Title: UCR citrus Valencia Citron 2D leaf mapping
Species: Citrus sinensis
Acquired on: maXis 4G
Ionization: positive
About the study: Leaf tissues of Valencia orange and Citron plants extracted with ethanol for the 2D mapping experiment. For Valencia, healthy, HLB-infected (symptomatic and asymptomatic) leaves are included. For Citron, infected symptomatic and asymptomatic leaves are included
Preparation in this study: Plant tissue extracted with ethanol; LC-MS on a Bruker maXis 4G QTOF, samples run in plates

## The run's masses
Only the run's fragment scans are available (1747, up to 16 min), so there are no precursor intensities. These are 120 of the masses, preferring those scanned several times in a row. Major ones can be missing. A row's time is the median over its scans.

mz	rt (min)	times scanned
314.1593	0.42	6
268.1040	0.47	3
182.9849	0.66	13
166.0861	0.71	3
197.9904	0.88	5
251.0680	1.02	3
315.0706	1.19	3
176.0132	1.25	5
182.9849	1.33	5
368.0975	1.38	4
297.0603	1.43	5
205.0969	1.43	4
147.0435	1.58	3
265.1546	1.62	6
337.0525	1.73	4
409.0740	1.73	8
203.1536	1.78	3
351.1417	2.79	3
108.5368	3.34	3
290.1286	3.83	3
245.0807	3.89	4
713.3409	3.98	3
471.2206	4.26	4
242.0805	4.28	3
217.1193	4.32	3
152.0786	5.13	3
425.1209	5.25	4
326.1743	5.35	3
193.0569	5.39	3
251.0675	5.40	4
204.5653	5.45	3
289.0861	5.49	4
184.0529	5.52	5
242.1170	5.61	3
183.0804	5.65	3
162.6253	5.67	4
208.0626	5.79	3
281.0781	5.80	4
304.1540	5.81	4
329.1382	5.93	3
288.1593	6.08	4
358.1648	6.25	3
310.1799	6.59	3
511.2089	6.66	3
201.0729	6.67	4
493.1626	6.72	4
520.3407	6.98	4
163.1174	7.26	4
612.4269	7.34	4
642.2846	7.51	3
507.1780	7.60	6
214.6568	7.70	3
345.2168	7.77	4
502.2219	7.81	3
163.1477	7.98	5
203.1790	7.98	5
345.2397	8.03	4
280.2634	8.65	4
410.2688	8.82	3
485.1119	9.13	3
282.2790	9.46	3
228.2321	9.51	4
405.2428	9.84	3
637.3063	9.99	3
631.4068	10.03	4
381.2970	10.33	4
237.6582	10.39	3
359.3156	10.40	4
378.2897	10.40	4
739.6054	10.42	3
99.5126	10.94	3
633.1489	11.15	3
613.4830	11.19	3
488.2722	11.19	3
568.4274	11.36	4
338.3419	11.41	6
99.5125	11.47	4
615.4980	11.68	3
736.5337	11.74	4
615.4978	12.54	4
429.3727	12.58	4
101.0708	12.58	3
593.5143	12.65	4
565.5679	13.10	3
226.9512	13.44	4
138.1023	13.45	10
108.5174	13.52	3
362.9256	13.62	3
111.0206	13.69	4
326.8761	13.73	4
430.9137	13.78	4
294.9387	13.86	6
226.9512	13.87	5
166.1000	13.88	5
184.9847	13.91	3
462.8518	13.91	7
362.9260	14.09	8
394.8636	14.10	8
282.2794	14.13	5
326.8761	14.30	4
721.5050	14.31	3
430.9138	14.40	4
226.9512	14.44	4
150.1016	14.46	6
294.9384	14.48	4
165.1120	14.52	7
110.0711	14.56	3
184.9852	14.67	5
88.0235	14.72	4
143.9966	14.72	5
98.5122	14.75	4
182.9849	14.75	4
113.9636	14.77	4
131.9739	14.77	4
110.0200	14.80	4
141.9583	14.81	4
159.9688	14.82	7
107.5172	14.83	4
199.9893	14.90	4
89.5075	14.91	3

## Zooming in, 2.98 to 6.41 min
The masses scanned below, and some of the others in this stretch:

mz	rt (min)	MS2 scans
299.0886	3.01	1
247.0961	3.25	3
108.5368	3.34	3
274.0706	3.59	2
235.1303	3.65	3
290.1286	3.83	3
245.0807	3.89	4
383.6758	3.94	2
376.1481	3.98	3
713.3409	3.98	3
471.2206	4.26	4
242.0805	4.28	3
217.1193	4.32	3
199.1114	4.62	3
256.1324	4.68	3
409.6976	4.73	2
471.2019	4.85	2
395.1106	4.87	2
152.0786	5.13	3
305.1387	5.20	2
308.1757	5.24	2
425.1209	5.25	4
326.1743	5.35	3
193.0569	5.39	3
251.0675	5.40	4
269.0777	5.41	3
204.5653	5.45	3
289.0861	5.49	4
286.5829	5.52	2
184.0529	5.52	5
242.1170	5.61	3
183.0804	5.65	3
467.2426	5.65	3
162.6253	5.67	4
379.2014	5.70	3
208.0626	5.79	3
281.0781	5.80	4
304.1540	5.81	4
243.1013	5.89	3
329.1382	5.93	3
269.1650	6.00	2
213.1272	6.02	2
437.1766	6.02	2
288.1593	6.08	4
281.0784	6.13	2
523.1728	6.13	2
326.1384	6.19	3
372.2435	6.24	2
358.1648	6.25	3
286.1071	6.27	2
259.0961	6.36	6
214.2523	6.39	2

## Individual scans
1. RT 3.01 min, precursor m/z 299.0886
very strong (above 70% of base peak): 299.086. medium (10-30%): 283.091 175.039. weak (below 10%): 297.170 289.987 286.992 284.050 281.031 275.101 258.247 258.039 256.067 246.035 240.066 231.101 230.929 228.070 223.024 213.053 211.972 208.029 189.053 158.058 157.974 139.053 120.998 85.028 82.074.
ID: Best ion formula, uncertain: C15H16NaO5+. A better scan would help confirm this.

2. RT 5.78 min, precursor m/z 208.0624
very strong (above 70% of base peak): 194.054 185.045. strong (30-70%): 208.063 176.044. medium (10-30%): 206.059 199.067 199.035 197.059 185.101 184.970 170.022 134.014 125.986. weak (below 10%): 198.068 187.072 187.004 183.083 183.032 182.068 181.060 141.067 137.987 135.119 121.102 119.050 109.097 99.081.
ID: No confident formula. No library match.

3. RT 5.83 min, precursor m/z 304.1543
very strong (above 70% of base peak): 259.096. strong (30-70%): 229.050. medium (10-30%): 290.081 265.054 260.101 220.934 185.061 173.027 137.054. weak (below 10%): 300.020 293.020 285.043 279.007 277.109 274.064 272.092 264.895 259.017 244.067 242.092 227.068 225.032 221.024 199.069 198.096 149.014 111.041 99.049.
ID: Best ion formula, uncertain: C17H22NO4+. Some main peaks are unassigned, so the spectrum may be mixed.

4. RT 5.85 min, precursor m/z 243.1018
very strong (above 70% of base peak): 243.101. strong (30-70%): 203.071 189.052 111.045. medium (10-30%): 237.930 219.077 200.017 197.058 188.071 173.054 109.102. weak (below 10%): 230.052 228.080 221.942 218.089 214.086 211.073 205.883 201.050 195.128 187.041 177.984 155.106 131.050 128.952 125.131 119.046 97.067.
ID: Best ion formula, uncertain: C15H15O3+.

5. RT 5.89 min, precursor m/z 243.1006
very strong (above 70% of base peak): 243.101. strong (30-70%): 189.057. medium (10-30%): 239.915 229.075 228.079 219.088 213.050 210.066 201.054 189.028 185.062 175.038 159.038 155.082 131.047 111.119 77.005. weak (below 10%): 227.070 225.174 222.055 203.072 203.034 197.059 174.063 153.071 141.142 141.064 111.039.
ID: Best ion formula, uncertain: C15H15O3+. May be an in-source fragment. Some main peaks are unassigned, so the spectrum may be mixed.

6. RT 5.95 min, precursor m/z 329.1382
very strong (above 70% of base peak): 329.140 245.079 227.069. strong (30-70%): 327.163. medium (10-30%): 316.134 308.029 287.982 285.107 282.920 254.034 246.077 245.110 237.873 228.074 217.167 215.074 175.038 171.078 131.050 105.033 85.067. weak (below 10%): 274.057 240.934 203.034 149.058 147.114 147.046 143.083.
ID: Likely formula C19H20O5 ([M+H]+, ion C19H21O5+).

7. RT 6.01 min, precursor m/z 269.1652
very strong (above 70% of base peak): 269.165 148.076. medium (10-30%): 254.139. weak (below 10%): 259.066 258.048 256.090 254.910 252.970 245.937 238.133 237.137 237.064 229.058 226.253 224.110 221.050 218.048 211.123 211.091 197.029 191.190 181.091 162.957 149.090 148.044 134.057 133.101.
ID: Tentatively Michler`s ketone, CN(C)c1ccc(C(=O)c2ccc(N(C)C)cc2)cc1 (C17H20N2O, [M+H]+). (p = 0.57).
Fragment ions:
- 269.165 precursor
- 237.137 C16H17N2+
- 148.076 C9H10NO+
Candidates for C17H20N2O [M+H]+, with the chance of each:
- 0.57 Michler`s ketone, CN(C)c1ccc(C(=O)c2ccc(N(C)C)cc2)cc1
- 0.05 1,3-diethyldiphenylurea, CCN(C(=O)N(CC)c1ccccc1)c1ccccc1
- 0.04 4-(dimethylamino)-N-(4-ethylphenyl)benzamide, CCc1ccc(NC(=O)c2ccc(N(C)C)cc2)cc1
- 0.34 not listed

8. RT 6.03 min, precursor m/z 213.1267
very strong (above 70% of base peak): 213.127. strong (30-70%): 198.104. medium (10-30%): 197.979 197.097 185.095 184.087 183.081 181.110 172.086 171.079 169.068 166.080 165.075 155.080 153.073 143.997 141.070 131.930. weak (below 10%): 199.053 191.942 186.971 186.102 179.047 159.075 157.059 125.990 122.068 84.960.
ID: Best ion formula, uncertain: C15H17O+.

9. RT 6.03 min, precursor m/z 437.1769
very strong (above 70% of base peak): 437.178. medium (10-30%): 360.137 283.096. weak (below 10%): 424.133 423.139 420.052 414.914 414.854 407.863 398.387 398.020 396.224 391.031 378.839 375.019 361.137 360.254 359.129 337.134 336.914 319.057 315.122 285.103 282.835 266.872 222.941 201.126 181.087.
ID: Best ion formula, uncertain: C30H21N4+. A better scan would help confirm this. (p = 0.79).
Fragment ions:
- 437.178 precursor
- 359.129 C24H15N4+
- 283.096 C18H11N4+

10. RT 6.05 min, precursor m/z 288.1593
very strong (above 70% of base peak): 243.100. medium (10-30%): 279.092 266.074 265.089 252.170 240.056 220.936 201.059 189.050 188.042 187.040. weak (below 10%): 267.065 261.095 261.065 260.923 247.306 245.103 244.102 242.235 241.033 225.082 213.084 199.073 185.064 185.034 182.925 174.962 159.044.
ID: Best ion formula, uncertain: C17H22NO3+. Some main peaks are unassigned, so the spectrum may be mixed.

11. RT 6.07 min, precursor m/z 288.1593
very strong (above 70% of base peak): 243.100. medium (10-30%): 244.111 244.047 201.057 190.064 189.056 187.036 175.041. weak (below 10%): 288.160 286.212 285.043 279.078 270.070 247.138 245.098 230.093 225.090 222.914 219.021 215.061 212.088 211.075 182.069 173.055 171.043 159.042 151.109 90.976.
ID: Likely formula C17H21NO3 ([M+H]+, ion C17H22NO3+). (p = 0.84).
Fragment ions:
- 288.160 precursor
- 243.100 C15H15O3+
- 225.090 C15H13O2+
- 211.075 C14H11O2+
- 190.064 C14H8N+
- 189.056 C11H9O3+
- 171.043 C11H7O2+
Candidates for C17H21NO3 [M+H]+, with the chance of each:
- 0.14 CCNCc1ccc(-c2ccc3c(c2)OCC(C)CO3)o1
- 0.11 CN(C)Cc1c(O)ccc2c3c(c(=O)oc12)CCCCC3
- 0.06 CCNC(c1ccc2c(c1)OCC(C)CO2)c1ccco1
- 0.69 not listed

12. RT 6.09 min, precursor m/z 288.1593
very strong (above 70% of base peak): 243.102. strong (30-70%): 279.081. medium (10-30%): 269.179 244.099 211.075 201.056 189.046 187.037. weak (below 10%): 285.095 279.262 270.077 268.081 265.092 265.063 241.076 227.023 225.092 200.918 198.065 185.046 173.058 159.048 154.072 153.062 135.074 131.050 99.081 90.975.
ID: Best ion formula, uncertain: C17H22NO3+. (p = 0.86).
Fragment ions:
- 243.102 C15H15O3+
- 225.092 C15H13O2+
- 211.075 C14H11O2+
- 201.056 C12H9O3+
- 187.037 C11H7O3+
- 173.058 C11H9O2+
- 131.050 C9H7O+
- 99.081 C6H11O+

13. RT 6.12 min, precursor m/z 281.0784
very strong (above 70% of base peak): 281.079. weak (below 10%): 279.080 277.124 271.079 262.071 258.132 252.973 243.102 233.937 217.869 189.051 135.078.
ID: Ion formula C15H14NaO4+; adduct and structure open. This ion alone may not settle the call.

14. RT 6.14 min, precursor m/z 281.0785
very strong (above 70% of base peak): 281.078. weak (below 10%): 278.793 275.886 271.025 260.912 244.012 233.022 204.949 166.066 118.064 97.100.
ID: Ion formula C15H14NaO4+; adduct and structure open. This ion alone may not settle the call.

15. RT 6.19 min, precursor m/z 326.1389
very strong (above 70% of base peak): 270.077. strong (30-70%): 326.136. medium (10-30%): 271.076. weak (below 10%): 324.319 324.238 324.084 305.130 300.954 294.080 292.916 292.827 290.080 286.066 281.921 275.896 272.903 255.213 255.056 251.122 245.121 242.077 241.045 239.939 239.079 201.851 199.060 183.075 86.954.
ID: Likely formula C19H19NO4 ([M+H]+, ion C19H20NO4+). A better scan would help confirm this. (p = 0.71).
Fragment ions:
- 326.136 precursor
- 270.077 C15H12NO4+
Candidates for C19H19NO4 [M+H]+, with the chance of each:
- 0.10 Buxifoliadine C, COc1cc2[nH]c3c(O)cccc3c(=O)c2c(O)c1CC=C(C)C
- 0.03 Junosine, CC(C)=CCc1c(O)cc2c(c1O)c(=O)c1cccc(O)c1n2C
- 0.03 Glycocitrine-I, CC(C)=CCc1c(O)cc(O)c2c(=O)c3cccc(O)c3n(C)c12
- 0.84 not listed

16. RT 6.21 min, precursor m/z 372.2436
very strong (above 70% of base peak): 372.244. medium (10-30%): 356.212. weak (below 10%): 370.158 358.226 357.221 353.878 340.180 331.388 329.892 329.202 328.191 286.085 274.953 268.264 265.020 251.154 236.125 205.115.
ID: Ion formula C25H30N3+; adduct and structure open. A better scan would help confirm this. (p = 0.98).
Fragment ions:
- 372.244 precursor
- 358.226 C24H28N3+
- 356.212 C24H26N3+
- 329.202 C23H25N2+
- 251.154 C17H19N2+

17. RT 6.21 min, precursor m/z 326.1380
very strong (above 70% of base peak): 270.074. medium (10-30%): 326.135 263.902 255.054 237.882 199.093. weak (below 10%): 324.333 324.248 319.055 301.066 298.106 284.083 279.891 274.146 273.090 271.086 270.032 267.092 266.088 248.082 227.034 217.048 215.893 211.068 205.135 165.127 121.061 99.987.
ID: Best ion formula, uncertain: C19H20NO4+. (p = 0.61).
Fragment ions:
- 326.135 precursor
- 298.106 C17H16NO4+
- 273.090 C19H13O2+
- 270.074 C15H12NO4+
- 227.034 C13H7O4+
- 217.048 C12H9O4+
Candidates for C19H19NO4 [M+H]+, with the chance of each:
- 0.08 Buxifoliadine C, COc1cc2[nH]c3c(O)cccc3c(=O)c2c(O)c1CC=C(C)C
- 0.07 Glycocitrine-I, CC(C)=CCc1c(O)cc(O)c2c(=O)c3cccc(O)c3n(C)c12
- 0.07 Junosine, CC(C)=CCc1c(O)cc2c(c1O)c(=O)c1cccc(O)c1n2C
- 0.78 not listed

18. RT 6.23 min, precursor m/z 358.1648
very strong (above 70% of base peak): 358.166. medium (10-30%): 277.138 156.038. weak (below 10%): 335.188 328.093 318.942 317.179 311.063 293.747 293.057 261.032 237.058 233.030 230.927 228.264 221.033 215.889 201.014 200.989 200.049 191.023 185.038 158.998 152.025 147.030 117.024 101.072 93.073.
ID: Best ion formula, uncertain: C20H24NO5+. A better scan would help confirm this.

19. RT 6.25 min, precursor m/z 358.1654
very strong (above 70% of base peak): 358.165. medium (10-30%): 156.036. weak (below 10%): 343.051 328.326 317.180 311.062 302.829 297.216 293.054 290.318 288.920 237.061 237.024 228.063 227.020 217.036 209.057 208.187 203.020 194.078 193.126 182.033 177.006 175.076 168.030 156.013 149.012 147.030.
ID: Best ion formula, uncertain: C20H24NO5+. A better scan would help confirm this.

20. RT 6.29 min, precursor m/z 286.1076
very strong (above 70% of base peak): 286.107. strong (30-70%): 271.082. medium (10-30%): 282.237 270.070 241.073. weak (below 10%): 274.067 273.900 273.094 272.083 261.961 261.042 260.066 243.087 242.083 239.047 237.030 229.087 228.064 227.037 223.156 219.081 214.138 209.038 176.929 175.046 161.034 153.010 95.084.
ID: Likely formula C16H15NO4 ([M+H]+, ion C16H16NO4+).

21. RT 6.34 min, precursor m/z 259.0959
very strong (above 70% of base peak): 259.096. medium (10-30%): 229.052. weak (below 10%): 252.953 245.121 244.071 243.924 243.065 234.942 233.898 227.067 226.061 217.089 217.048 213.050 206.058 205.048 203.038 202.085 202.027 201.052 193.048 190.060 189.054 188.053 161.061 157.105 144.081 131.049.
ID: Ion formula C15H15O4+; adduct and structure open.

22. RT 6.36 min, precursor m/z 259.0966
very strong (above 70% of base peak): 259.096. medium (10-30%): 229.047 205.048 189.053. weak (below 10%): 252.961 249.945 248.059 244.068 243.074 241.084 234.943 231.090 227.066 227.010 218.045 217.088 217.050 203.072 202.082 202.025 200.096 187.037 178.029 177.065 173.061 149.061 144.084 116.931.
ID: Likely formula C15H14O4 ([M+H]+, ion C15H15O4+).

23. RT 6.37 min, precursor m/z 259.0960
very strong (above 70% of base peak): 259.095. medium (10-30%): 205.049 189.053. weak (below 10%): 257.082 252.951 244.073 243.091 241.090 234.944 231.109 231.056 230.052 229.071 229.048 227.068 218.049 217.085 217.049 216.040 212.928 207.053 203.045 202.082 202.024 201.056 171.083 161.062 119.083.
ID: Ion formula C15H15O4+; adduct and structure open.

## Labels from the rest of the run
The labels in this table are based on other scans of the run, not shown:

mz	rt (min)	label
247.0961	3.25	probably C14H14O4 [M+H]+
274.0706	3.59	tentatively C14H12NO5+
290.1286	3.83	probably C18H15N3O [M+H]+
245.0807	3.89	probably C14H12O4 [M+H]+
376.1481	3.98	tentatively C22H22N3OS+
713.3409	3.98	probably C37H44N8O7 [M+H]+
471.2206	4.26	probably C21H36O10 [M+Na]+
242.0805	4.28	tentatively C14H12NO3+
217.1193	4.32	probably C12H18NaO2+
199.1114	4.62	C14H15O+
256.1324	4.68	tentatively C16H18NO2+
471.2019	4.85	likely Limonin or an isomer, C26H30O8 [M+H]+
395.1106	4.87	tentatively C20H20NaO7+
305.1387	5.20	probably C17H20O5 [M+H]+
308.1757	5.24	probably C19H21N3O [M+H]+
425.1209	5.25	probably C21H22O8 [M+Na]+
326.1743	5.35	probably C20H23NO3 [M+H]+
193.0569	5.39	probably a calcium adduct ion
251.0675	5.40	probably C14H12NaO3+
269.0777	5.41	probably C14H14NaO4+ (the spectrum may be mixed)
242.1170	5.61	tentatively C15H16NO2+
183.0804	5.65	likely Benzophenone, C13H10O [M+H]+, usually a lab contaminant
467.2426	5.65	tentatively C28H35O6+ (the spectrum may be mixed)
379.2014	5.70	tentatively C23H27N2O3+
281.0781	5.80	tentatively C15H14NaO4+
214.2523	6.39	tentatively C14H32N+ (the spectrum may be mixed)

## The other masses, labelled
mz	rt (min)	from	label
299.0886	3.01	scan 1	tentatively C15H16NaO5+
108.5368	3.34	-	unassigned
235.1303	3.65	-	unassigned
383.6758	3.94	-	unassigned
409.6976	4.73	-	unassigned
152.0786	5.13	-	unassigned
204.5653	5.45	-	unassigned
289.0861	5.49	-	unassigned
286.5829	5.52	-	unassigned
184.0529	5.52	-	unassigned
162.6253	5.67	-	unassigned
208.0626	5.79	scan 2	unassigned
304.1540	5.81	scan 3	tentatively C17H22NO4+ (the spectrum may be mixed)
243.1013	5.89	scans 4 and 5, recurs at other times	tentatively C15H15O3+ (perhaps background, or a peak's tail)
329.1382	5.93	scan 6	probably C19H20O5 [M+H]+
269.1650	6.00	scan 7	tentatively Michler`s ketone, C17H20N2O [M+H]+, usually a lab contaminant
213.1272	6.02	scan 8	tentatively C15H17O+
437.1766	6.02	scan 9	tentatively C30H21N4+
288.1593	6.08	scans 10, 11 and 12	probably C17H21NO3 [M+H]+
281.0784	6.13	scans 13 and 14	probably C15H14NaO4+
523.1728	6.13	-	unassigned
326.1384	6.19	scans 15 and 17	probably C19H19NO4 [M+H]+
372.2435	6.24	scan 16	probably C25H30N3+
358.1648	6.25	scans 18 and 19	tentatively C20H24NO5+
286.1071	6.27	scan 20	probably C16H15NO4 [M+H]+
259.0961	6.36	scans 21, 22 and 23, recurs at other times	probably C15H14O4 [M+H]+ (perhaps background, or a peak's tail)